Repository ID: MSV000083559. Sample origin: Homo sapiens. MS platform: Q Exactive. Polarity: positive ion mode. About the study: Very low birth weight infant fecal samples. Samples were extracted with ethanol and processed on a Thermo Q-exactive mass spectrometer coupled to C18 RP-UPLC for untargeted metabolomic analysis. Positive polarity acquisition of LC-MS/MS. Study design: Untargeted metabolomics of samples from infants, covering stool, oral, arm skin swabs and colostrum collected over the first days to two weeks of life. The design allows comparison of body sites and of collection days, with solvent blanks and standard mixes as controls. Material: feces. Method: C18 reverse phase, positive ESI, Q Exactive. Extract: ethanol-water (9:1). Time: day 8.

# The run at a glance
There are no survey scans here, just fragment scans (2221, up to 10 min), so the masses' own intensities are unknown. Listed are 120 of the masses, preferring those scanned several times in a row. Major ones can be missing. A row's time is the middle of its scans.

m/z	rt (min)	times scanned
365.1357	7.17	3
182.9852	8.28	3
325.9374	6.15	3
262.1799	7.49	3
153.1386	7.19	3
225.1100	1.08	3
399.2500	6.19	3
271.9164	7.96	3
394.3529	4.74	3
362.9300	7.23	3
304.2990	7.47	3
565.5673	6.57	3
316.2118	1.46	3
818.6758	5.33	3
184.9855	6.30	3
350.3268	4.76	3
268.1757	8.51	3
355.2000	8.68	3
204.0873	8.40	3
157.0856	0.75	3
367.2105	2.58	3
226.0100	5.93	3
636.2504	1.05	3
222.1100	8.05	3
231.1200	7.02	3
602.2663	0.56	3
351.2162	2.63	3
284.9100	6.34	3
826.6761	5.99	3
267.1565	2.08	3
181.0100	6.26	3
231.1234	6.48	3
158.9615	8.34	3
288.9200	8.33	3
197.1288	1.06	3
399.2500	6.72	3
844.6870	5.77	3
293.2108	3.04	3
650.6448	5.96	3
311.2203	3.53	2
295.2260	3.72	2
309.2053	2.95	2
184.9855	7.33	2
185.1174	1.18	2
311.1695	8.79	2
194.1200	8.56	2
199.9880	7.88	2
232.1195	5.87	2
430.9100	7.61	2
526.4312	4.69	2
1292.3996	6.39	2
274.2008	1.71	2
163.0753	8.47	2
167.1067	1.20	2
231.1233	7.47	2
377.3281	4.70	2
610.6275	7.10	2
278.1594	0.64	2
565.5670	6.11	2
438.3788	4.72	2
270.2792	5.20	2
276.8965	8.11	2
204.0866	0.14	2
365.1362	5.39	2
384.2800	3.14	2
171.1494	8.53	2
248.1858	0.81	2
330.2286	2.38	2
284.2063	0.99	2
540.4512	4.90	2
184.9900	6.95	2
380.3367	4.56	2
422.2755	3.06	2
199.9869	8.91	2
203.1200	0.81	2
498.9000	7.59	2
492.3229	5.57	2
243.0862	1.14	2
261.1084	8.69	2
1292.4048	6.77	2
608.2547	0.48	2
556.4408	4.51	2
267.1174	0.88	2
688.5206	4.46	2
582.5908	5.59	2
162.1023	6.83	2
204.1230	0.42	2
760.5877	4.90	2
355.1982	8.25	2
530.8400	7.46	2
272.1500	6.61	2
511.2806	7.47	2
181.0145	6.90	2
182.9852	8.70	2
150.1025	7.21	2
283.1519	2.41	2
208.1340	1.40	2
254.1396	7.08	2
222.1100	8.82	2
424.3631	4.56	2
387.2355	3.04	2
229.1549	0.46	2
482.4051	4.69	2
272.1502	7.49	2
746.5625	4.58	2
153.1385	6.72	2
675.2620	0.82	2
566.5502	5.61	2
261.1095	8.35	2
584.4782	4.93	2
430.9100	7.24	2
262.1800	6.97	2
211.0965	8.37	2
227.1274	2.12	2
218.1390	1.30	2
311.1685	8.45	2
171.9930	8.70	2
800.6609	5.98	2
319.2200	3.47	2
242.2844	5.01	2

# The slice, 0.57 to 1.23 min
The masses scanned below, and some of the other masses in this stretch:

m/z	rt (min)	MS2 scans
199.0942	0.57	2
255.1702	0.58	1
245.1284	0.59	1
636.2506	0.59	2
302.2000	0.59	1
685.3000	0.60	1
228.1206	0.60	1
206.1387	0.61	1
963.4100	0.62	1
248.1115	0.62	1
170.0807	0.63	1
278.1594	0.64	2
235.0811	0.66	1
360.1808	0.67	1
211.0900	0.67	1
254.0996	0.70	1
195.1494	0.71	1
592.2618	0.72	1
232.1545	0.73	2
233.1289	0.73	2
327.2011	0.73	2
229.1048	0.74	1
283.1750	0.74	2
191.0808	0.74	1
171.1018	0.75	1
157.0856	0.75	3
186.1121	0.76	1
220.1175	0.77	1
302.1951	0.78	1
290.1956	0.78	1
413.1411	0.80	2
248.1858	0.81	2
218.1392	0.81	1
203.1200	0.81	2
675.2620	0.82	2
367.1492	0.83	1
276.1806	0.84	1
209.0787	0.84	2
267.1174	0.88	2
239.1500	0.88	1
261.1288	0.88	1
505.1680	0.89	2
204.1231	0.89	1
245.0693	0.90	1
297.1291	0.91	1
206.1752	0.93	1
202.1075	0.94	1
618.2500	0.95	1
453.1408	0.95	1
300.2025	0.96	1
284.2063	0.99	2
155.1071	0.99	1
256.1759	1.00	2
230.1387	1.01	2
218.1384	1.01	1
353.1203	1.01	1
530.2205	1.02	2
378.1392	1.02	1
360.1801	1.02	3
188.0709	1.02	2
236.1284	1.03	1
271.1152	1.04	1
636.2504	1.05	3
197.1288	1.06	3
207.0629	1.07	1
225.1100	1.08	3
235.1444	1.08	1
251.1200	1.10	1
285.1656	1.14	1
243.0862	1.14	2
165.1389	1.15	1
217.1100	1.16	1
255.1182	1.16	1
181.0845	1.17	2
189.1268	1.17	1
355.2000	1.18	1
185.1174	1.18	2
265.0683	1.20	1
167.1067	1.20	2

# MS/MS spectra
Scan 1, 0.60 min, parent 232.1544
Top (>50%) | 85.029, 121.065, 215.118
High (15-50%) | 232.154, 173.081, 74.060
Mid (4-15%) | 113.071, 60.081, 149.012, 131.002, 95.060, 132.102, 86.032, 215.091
Fragments are those of a acylcarnitine. Mass fits CAR 4:0, C11H21NO4, as [M+H]+.
Annotated peaks:
  m/z 232.154 C11H22NO4+ precursor
  m/z 173.081 C8H13O4+ (C3H9N lost)
  m/z 132.102 C6H14NO2+
  m/z 121.065 C8H9O+
  m/z 85.029 C4H5O2+
  m/z 74.060 C3H8NO+
  m/z 60.081 C3H10N+

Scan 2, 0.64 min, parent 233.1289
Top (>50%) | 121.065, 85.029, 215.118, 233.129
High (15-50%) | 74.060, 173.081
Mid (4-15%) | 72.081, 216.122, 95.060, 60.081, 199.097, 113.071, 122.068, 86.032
Likely formula C13H16N2O2 ([M+H]+, ion C13H17N2O2+). Likely class: Phenols.
Annotated peaks:
  m/z 233.129 C13H17N2O2+ precursor
  m/z 215.118 C13H15N2O+ (H2O lost)
  m/z 121.065 C8H9O+
  m/z 113.071 C5H9N2O+
  m/z 95.060 C5H7N2+
  m/z 85.029 C4H5O2+
  m/z 74.060 C3H8NO+
  m/z 72.081 C4H10N+
  m/z 60.081 C3H10N+

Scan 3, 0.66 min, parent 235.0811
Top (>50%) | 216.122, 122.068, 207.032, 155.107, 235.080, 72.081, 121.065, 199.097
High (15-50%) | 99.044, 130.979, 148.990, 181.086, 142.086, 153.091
Ion formula probably C9H15O7+. This scan alone may not settle the call. Much of the strong signal is not assigned to this ion.

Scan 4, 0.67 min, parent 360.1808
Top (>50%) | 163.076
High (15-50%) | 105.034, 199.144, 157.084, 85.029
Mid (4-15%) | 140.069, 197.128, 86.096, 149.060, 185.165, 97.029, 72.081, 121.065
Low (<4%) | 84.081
The ion is C20H26NO5+.
Annotated peaks:
  m/z 163.076 C10H11O2+
  m/z 149.060 C9H9O2+
  m/z 121.065 C8H9O+
  m/z 105.034 C7H5O+
  m/z 97.029 C5H5O2+
  m/z 86.096 C5H12N+
  m/z 85.029 C4H5O2+
  m/z 72.081 C4H10N+

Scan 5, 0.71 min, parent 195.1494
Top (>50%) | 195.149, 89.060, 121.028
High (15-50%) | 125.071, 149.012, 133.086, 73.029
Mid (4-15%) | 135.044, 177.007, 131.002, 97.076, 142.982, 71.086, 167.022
Ion formula probably C11H19N2O+. This ion alone may not settle the call. Much of the strong signal is not assigned to this ion.

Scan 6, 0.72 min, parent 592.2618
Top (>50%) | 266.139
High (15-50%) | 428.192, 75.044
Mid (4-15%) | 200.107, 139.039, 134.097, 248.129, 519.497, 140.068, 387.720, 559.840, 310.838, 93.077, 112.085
Likely formula C26H41NO14 ([M+H]+, ion C26H42NO14+).
Annotated peaks:
  m/z 428.192 C20H30NO9+
  m/z 266.139 C14H20NO4+
  m/z 248.129 C14H18NO3+
  m/z 200.107 C13H14NO+
  m/z 139.039 C7H7O3+
  m/z 134.097 C9H12N+
  m/z 75.044 C3H7O2+

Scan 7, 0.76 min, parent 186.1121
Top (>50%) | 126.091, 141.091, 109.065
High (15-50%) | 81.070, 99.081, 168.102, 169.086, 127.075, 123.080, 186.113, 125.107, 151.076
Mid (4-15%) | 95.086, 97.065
The ion is C9H16NO3+.
Annotated peaks:
  m/z 186.113 C9H16NO3+ precursor
  m/z 169.086 C9H13O3+ (NH3 lost)
  m/z 168.102 C9H14NO2+ (H2O lost)
  m/z 151.076 C9H11O2+ (H2O + NH3 lost)
  m/z 141.091 C8H13O2+ (CH3NO lost)
  m/z 127.075 C7H11O2+ (C2H5NO lost)
  m/z 126.091 C7H12NO+ (C2H4O2 lost)
  m/z 123.080 C8H11O+ (CH5NO2 lost)
  m/z 109.065 C7H9O+ (C2H7NO2 lost)
  m/z 99.081 C6H11O+ (C3H5NO2 lost)
  m/z 97.065 C6H9O+ (C3H7NO2 lost)
  m/z 95.086 C7H11+ (C2H5NO3 lost)
  m/z 81.070 C6H9+

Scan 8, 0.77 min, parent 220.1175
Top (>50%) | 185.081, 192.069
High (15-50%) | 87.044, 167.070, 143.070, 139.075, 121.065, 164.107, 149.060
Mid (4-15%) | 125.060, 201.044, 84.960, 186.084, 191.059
Likely formula C9H14O5 ([M+NH4]+, ion C9H18NO5+).
Chance of each structure for C9H14O5 [M+NH4]+:
  3-hydroxy-4-(6-oxooxan-2-yl)butanoic acid, O=C(O)CC(O)CC1CCCC(=O)O1 4%
  4-oxononanedioic acid, O=C(O)CCCCC(=O)CCC(=O)O 4%
  O=C(O)CCC1CCC(CC(=O)O)O1 (in silico) 3%
  something else 89%
Annotated peaks:
  m/z 185.081 C9H13O4+ (H2O + NH3 lost)
  m/z 167.070 C9H11O3+ (2 H2O + NH3 lost)
  m/z 149.060 C9H9O2+
  m/z 143.070 C7H11O3+ (C2H7NO2 lost)
  m/z 139.075 C8H11O2+
  m/z 125.060 C7H9O2+
  m/z 121.065 C8H9O+
  m/z 87.044 C4H7O2+

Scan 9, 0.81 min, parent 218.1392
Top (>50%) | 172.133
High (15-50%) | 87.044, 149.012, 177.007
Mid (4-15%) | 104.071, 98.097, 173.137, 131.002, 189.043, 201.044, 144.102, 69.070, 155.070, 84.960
The ion is C10H20NO4+.
Annotated peaks:
  m/z 172.133 C9H18NO2+ (CH2O2 lost)
  m/z 155.070 C8H11O3+
  m/z 144.102 C7H14NO2+ (C3H6O2 lost)
  m/z 104.071 C4H10NO2+
  m/z 98.097 C6H12N+
  m/z 87.044 C4H7O2+
  m/z 69.070 C5H9+

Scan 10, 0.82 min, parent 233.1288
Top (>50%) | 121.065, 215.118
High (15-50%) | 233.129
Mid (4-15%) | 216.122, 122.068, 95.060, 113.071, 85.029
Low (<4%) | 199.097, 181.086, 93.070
Likely formula C13H16N2O2 ([M+H]+, ion C13H17N2O2+). Likely class: Phenols.
Annotated peaks:
  m/z 233.129 C13H17N2O2+ precursor
  m/z 215.118 C13H15N2O+ (H2O lost)
  m/z 121.065 C8H9O+
  m/z 113.071 C5H9N2O+
  m/z 95.060 C5H7N2+
  m/z 85.029 C4H5O2+

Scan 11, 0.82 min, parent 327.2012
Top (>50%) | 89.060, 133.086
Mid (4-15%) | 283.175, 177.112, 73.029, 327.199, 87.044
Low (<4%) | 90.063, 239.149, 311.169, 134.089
The ion is C14H31O8+.
Annotated peaks:
  m/z 327.199 C14H31O8+ precursor
  m/z 283.175 C12H27O7+ (C2H4O lost)
  m/z 177.112 C8H17O4+
  m/z 133.086 C6H13O3+
  m/z 89.060 C4H9O2+
  m/z 87.044 C4H7O2+
  m/z 73.029 C3H5O2+

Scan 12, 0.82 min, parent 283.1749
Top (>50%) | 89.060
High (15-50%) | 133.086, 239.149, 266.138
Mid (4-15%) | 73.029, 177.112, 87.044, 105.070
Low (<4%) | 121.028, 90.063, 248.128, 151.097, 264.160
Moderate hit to Hexaethylene glycol, C(COCCOCCO)OCCOCCOCCO; C12H26O7 as [M+H]+. The formula is firmer than the structure.
Annotated peaks:
  m/z 239.149 C10H23O6+ (C2H4O lost)
  m/z 177.112 C8H17O4+
  m/z 151.097 C6H15O4+
  m/z 133.086 C6H13O3+
  m/z 89.060 C4H9O2+
  m/z 87.044 C4H7O2+

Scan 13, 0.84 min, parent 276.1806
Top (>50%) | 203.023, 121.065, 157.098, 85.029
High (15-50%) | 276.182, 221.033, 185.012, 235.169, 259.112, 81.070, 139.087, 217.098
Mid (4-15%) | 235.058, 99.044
Lipid: CAR 6:0;O (C13H25NO5, [M+H]+).
Annotated peaks:
  m/z 276.182 C13H26NO5+ precursor
  m/z 121.065 C8H9O+
  m/z 99.044 C5H7O2+
  m/z 85.029 C4H5O2+
  m/z 81.070 C6H9+

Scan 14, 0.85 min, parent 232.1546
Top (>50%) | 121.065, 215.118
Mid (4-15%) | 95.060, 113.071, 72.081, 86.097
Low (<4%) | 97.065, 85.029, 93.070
The ion is C11H22NO4+.
Annotated peaks:
  m/z 121.065 C8H9O+
  m/z 86.097 C5H12N+
  m/z 72.081 C4H10N+

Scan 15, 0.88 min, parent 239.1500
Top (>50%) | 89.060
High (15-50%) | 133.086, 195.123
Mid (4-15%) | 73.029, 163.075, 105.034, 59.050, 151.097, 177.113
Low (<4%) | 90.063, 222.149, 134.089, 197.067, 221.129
The ion is C10H23O6+. May be an in-source fragment.
Annotated peaks:
  m/z 195.123 C8H19O5+ (C2H4O lost)
  m/z 177.113 C8H17O4+ (C2H6O2 lost)
  m/z 151.097 C6H15O4+ (C4H8O2 lost)
  m/z 133.086 C6H13O3+
  m/z 105.034 C7H5O+
  m/z 89.060 C4H9O2+
  m/z 73.029 C3H5O2+
  m/z 59.050 C3H7O+

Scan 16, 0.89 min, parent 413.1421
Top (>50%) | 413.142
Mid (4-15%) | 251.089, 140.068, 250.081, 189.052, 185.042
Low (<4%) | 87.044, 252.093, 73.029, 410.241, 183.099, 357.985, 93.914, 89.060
Likely formula C17H26O10 ([M+Na]+, ion C17H26NaO10+).
Chance of each structure for C17H26O10 [M+Na]+:
  COc1cc(CC(O)CO)cc(OC)c1OC1OC(CO)C(O)C(O)C1O 48%
  something else 52%
Annotated peaks:
  m/z 413.142 C17H26NaO10+ precursor
  m/z 251.089 C11H16NaO5+
  m/z 250.081 C11H15NaO5+•
  m/z 189.052 C9H10NaO3+
  m/z 185.042 C6H10NaO5+
  m/z 183.099 C8H16NaO3+
  m/z 89.060 C4H9O2+
  m/z 87.044 C4H7O2+
  m/z 73.029 C3H5O2+

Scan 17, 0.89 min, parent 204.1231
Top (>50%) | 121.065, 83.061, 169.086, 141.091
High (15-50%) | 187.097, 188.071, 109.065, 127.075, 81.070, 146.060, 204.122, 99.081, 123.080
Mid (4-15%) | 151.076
Likely formula C9H14O4 ([M+NH4]+, ion C9H18NO4+).
Annotated peaks:
  m/z 204.122 C9H18NO4+ precursor
  m/z 187.097 C9H15O4+ (NH3 lost)
  m/z 169.086 C9H13O3+ (H2O + NH3 lost)
  m/z 151.076 C9H11O2+ (2 H2O + NH3 lost)
  m/z 141.091 C8H13O2+ (CH5NO2 lost)
  m/z 127.075 C7H11O2+ (C2H7NO2 lost)
  m/z 123.080 C8H11O+
  m/z 121.065 C8H9O+
  m/z 109.065 C7H9O+
  m/z 99.081 C6H11O+
  m/z 81.070 C6H9+

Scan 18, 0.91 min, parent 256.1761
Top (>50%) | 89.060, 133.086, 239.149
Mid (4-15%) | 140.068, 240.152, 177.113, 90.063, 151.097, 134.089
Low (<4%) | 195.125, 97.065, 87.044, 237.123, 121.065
[M+NH4]+ of C10H22O6: pentaethylene glycol, OCCOCCOCCOCCOCCO. Likely class: Organooxygen compounds.
Chance of each structure for C10H22O6 [M+NH4]+:
  pentaethylene glycol, OCCOCCOCCOCCOCCO 90%
  something else 10%
Annotated peaks:
  m/z 239.149 C10H23O6+ (NH3 lost)
  m/z 177.113 C8H17O4+
  m/z 151.097 C6H15O4+
  m/z 133.086 C6H13O3+
  m/z 89.060 C4H9O2+

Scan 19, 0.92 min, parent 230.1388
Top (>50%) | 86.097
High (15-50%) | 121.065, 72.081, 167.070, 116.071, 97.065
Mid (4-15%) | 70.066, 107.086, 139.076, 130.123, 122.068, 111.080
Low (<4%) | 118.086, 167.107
The ion is C11H20NO4+.
Chance of each structure for C11H19NO4 [M+H]+:
  3-methyl-2-(5-oxohexanoylamino)butanoic acid, CC(=O)CCCC(=O)NC(C(=O)O)C(C)C 26%
  4-methyl-2-(4-oxopentanoylamino)pentanoic acid, CC(=O)CCC(=O)NC(CC(C)C)C(=O)O 4%
  CCC(C)C(=O)C(=O)NC(C(=O)O)C(C)C (in silico) 4%
  something else 66%
Annotated peaks:
  m/z 167.070 C9H11O3+
  m/z 139.076 C8H11O2+ (C3H9NO2 lost)
  m/z 130.123 C7H16NO+
  m/z 121.065 C8H9O+
  m/z 116.071 C5H10NO2+
  m/z 111.080 C7H11O+
  m/z 107.086 C8H11+
  m/z 97.065 C6H9O+
  m/z 86.097 C5H12N+
  m/z 72.081 C4H10N+
  m/z 70.066 C4H8N+

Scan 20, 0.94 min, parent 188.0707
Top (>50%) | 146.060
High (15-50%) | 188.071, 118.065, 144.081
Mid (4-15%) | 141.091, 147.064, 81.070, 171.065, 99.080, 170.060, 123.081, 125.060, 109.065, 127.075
The ion is C11H10NO2+.
Annotated peaks:
  m/z 188.071 C11H10NO2+ precursor
  m/z 170.060 C11H8NO+ (H2O lost)
  m/z 146.060 C9H8NO+ (C2H2O lost)
  m/z 144.081 C10H10N+ (CO2 lost)
  m/z 118.065 C8H8N+ (C3H2O2 lost)

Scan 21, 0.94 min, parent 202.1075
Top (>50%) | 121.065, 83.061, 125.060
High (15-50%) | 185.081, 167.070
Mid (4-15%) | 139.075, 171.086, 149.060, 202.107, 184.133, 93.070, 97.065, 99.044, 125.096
Likely formula C9H12O4 ([M+NH4]+, ion C9H16NO4+).
Annotated peaks:
  m/z 202.107 C9H16NO4+ precursor
  m/z 185.081 C9H13O4+ (NH3 lost)
  m/z 167.070 C9H11O3+ (H2O + NH3 lost)
  m/z 149.060 C9H9O2+ (2 H2O + NH3 lost)
  m/z 139.075 C8H11O2+ (CH5NO2 lost)
  m/z 125.096 C8H13O+ (CH3NO3 lost)
  m/z 125.060 C7H9O2+ (C2H7NO2 lost)
  m/z 121.065 C8H9O+
  m/z 99.044 C5H7O2+
  m/z 97.065 C6H9O+
  m/z 93.070 C7H9+

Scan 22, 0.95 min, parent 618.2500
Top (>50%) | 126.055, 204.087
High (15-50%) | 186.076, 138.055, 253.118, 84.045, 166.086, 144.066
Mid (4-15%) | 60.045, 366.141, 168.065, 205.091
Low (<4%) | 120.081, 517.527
Likely formula C26H39N3O14 ([M+H]+, ion C26H40N3O14+). Likely class: Carboxylic acids and derivatives.
Annotated peaks:
  m/z 366.141 C14H24NO10+
  m/z 253.118 C12H17N2O4+
  m/z 204.087 C8H14NO5+
  m/z 186.076 C8H12NO4+
  m/z 168.065 C8H10NO3+
  m/z 166.086 C9H12NO2+
  m/z 144.066 C6H10NO3+
  m/z 138.055 C7H8NO2+
  m/z 126.055 C6H8NO2+
  m/z 84.045 C4H6NO+
  m/z 60.045 C2H6NO+

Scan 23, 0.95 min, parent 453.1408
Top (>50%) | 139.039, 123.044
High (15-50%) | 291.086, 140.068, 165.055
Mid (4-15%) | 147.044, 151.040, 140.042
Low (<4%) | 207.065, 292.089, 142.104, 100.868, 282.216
Likely formula C21H24O11 ([M+H]+, ion C21H25O11+).
Chance of each structure for C21H24O11 [M+H]+:
  Catechin 7-O-glucopyranoside, OCC1OC(Oc2cc(O)c3c(c2)OC(c2ccc(O)c(O)c2)C(O)C3)C(O)C(O)C1O 50%
  Catechin-5-O-glucoside, OCC1OC(Oc2cc(O)cc3c2CC(O)C(c2ccc(O)c(O)c2)O3)C(O)C(O)C1O 17%
  Catechin 4'-O-glucopyranoside, OCC1OC(Oc2ccc(C3Oc4cc(O)cc(O)c4CC3O)cc2O)C(O)C(O)C1O 7%
  Catechin 3'-glucoside, OCC1OC(Oc2cc(C3Oc4cc(O)cc(O)c4CC3O)ccc2O)C(O)C(O)C1O 5%
  something else 21%
Annotated peaks:
  m/z 291.086 C15H15O6+
  m/z 165.055 C9H9O3+
  m/z 151.040 C8H7O3+
  m/z 147.044 C9H7O2+
  m/z 139.039 C7H7O3+
  m/z 123.044 C7H7O2+

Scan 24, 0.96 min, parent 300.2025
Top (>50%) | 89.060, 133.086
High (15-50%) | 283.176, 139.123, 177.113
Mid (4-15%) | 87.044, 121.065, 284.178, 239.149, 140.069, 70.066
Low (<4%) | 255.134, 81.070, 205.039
[M+NH4]+ of C12H26O7: Hexaethylene glycol, OCCOCCOCCOCCOCCOCCO.
Chance of each structure for C12H26O7 [M+NH4]+:
  Hexaethylene glycol, OCCOCCOCCOCCOCCOCCO 90%
  something else 10%
Annotated peaks:
  m/z 283.176 C12H27O7+ (NH3 lost)
  m/z 239.149 C10H23O6+ (C2H7NO lost)
  m/z 133.086 C6H13O3+
  m/z 121.065 C8H9O+
  m/z 89.060 C4H9O2+
  m/z 87.044 C4H7O2+

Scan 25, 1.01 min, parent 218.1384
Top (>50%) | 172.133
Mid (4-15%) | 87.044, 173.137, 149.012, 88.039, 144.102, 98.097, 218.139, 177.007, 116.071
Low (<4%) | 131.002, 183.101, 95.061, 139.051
The ion is C10H20NO4+.
Annotated peaks:
  m/z 218.139 C10H20NO4+ precursor
  m/z 172.133 C9H18NO2+ (CH2O2 lost)
  m/z 144.102 C7H14NO2+ (C3H6O2 lost)
  m/z 116.071 C5H10NO2+
  m/z 98.097 C6H12N+
  m/z 88.039 C3H6NO2+
  m/z 87.044 C4H7O2+

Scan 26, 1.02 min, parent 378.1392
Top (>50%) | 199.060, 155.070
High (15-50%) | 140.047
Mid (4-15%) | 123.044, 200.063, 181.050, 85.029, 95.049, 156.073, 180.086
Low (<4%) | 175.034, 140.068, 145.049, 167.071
[M+NH4]+ of C15H20O10: Glucosyringic acid, COc1cc(C(=O)O)cc(OC)c1OC1OC(CO)C(O)C(O)C1O, or an isomer much like it. Likely class: Tannins.
Chance of each structure for C15H20O10 [M+NH4]+:
  Glucosyringic acid, COc1cc(C(=O)O)cc(OC)c1OC1OC(CO)C(O)C(O)C1O 40%
  Benzoic acid + 1O, 2MeO, O-Hex, COc1cc(C(=O)OC2OC(CO)C(O)C(O)C2O)cc(OC)c1O 12%
  something else 48%
Annotated peaks:
  m/z 199.060 C9H11O5+
  m/z 181.050 C9H9O4+
  m/z 180.086 C6H14NO5+
  m/z 155.070 C8H11O3+
  m/z 140.047 C7H8O3+•
  m/z 123.044 C7H7O2+
  m/z 95.049 C6H7O+
  m/z 85.029 C4H5O2+

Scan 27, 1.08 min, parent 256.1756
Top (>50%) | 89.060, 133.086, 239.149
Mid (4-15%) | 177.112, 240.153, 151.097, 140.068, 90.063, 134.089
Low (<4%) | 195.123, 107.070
[M+NH4]+ of C10H22O6: pentaethylene glycol, OCCOCCOCCOCCOCCO. Likely class: Organooxygen compounds.
Chance of each structure for C10H22O6 [M+NH4]+:
  pentaethylene glycol, OCCOCCOCCOCCOCCO 91%
  something else 9%
Annotated peaks:
  m/z 239.149 C10H23O6+ (NH3 lost)
  m/z 177.112 C8H17O4+
  m/z 151.097 C6H15O4+
  m/z 133.086 C6H13O3+
  m/z 89.060 C4H9O2+

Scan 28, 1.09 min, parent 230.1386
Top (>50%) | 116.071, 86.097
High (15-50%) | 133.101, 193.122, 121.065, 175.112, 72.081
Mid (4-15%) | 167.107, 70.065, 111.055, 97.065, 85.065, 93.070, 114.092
The ion is C11H20NO4+.
Annotated peaks:
  m/z 167.107 C10H15O2+ (CH5NO2 lost)
  m/z 133.101 C10H13+
  m/z 121.065 C8H9O+
  m/z 97.065 C6H9O+
  m/z 93.070 C7H9+
  m/z 85.065 C5H9O+

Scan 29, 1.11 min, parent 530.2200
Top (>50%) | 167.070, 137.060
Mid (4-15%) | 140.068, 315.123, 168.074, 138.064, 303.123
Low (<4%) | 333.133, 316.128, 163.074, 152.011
Likely formula C24H32O12 ([M+NH4]+, ion C24H36NO12+).
Annotated peaks:
  m/z 303.123 C17H19O5+
  m/z 167.070 C9H11O3+
  m/z 137.060 C8H9O2+

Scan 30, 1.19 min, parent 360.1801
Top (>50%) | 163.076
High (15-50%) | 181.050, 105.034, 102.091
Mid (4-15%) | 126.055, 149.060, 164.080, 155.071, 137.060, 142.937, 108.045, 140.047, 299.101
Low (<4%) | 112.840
The ion is C20H26NO5+.
Annotated peaks:
  m/z 181.050 C9H9O4+
  m/z 163.076 C10H11O2+
  m/z 155.071 C8H11O3+
  m/z 149.060 C9H9O2+
  m/z 137.060 C8H9O2+
  m/z 105.034 C7H5O+

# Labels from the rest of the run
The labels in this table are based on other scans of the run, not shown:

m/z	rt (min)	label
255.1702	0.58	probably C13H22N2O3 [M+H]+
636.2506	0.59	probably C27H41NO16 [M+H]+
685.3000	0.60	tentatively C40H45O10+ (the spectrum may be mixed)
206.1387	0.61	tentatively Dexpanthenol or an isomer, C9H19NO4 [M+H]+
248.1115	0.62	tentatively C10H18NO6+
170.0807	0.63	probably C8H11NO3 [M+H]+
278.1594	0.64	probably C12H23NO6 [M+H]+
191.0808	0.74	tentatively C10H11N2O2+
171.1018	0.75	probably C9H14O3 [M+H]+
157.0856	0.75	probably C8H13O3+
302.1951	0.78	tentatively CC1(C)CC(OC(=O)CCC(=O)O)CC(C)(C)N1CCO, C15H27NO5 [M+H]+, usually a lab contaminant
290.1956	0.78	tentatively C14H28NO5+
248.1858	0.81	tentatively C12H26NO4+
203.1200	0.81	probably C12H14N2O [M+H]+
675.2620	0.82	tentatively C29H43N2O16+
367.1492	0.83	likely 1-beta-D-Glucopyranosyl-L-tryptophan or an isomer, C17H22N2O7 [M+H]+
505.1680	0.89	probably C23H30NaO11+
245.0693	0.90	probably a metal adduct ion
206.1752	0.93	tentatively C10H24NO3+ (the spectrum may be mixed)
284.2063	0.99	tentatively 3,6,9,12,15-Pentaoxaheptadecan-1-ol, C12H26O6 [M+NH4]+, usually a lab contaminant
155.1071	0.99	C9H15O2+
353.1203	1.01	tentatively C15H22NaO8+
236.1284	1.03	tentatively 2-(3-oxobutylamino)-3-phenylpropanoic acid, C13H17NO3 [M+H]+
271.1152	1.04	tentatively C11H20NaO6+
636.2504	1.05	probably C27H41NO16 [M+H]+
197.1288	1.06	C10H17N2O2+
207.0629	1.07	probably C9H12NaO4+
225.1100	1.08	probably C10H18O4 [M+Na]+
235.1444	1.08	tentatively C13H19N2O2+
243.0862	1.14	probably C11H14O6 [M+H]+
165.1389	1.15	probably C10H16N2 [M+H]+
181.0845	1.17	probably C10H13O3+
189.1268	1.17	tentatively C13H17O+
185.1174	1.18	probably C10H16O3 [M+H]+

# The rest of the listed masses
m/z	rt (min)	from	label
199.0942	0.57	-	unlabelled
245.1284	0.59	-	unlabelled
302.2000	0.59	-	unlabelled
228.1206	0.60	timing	probably [M+Na]+ of the molecule that gives 206.1387 (tentatively Dexpanthenol or an isomer)
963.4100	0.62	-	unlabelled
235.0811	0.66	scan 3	tentatively C9H15O7+ (the spectrum may be mixed)
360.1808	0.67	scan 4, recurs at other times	C20H26NO5+ (perhaps background, or a peak's tail)
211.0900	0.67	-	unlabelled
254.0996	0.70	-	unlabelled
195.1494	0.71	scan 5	tentatively C11H19N2O+ (the spectrum may be mixed)
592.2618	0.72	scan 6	probably C26H41NO14 [M+H]+
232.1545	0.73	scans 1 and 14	CAR 4:0, C11H21NO4 [M+H]+
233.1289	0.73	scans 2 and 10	probably C13H16N2O2 [M+H]+
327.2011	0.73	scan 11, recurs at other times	C14H31O8+ (perhaps background, or a peak's tail)
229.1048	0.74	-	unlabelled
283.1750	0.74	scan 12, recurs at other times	tentatively Hexaethylene glycol or an isomer, C12H26O7 [M+H]+, usually a lab contaminant (perhaps background, or a peak's tail)
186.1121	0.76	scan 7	C9H16NO3+
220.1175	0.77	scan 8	probably C9H14O5 [M+NH4]+
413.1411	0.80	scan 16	probably C17H26O10 [M+Na]+
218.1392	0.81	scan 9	C10H20NO4+
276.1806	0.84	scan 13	CAR 6:0;O, C13H25NO5 [M+H]+
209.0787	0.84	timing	probably [M+Na]+ of the molecule that gives 204.1231 (C9H14O4)
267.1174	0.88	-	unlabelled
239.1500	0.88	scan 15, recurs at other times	C10H23O6+ (perhaps background, or a peak's tail)
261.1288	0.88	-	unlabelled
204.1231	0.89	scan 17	probably C9H14O4 [M+NH4]+
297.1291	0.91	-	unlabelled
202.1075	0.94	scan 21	probably C9H12O4 [M+NH4]+
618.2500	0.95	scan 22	probably C26H39N3O14 [M+H]+
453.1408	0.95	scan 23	probably C21H24O11 [M+H]+
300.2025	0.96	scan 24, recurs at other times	Hexaethylene glycol, C12H26O7 [M+NH4]+, usually a lab contaminant (perhaps background, or a peak's tail)
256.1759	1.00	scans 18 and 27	pentaethylene glycol, C10H22O6 [M+NH4]+, usually a lab contaminant
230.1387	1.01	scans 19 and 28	C11H20NO4+
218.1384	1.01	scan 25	C10H20NO4+
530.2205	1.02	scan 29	probably C24H32O12 [M+NH4]+
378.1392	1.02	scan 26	Glucosyringic acid or an isomer, C15H20O10 [M+NH4]+
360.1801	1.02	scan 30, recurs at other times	C20H26NO5+ (perhaps background, or a peak's tail)
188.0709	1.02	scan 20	C11H10NO2+
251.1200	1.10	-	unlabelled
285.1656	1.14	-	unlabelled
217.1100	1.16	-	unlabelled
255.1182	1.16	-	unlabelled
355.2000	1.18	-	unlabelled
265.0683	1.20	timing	probably [M+Na]+ of the molecule that gives 243.0862 (C11H14O6)
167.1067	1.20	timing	probably [M+H-H2O]+ of the molecule that gives 185.1174 (C10H16O3)

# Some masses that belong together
- At 0.61 min, 2 masses probably come from one molecule, tentatively Dexpanthenol or an isomer (C9H19NO4): 206.1387 [M+H]+ and 228.1206 [M+Na]+.
- At 0.89 min, 2 masses probably come from one molecule, C9H14O4: 204.1231 [M+NH4]+ and 209.0787 [M+Na]+.
- At 1.14 min, 2 masses probably come from one molecule, C11H14O6: 243.0862 [M+H]+ and 265.0683 [M+Na]+.
- At 1.18 min, 2 masses probably come from one molecule, C10H16O3: 185.1174 [M+H]+ and 167.1067 [M+H-H2O]+.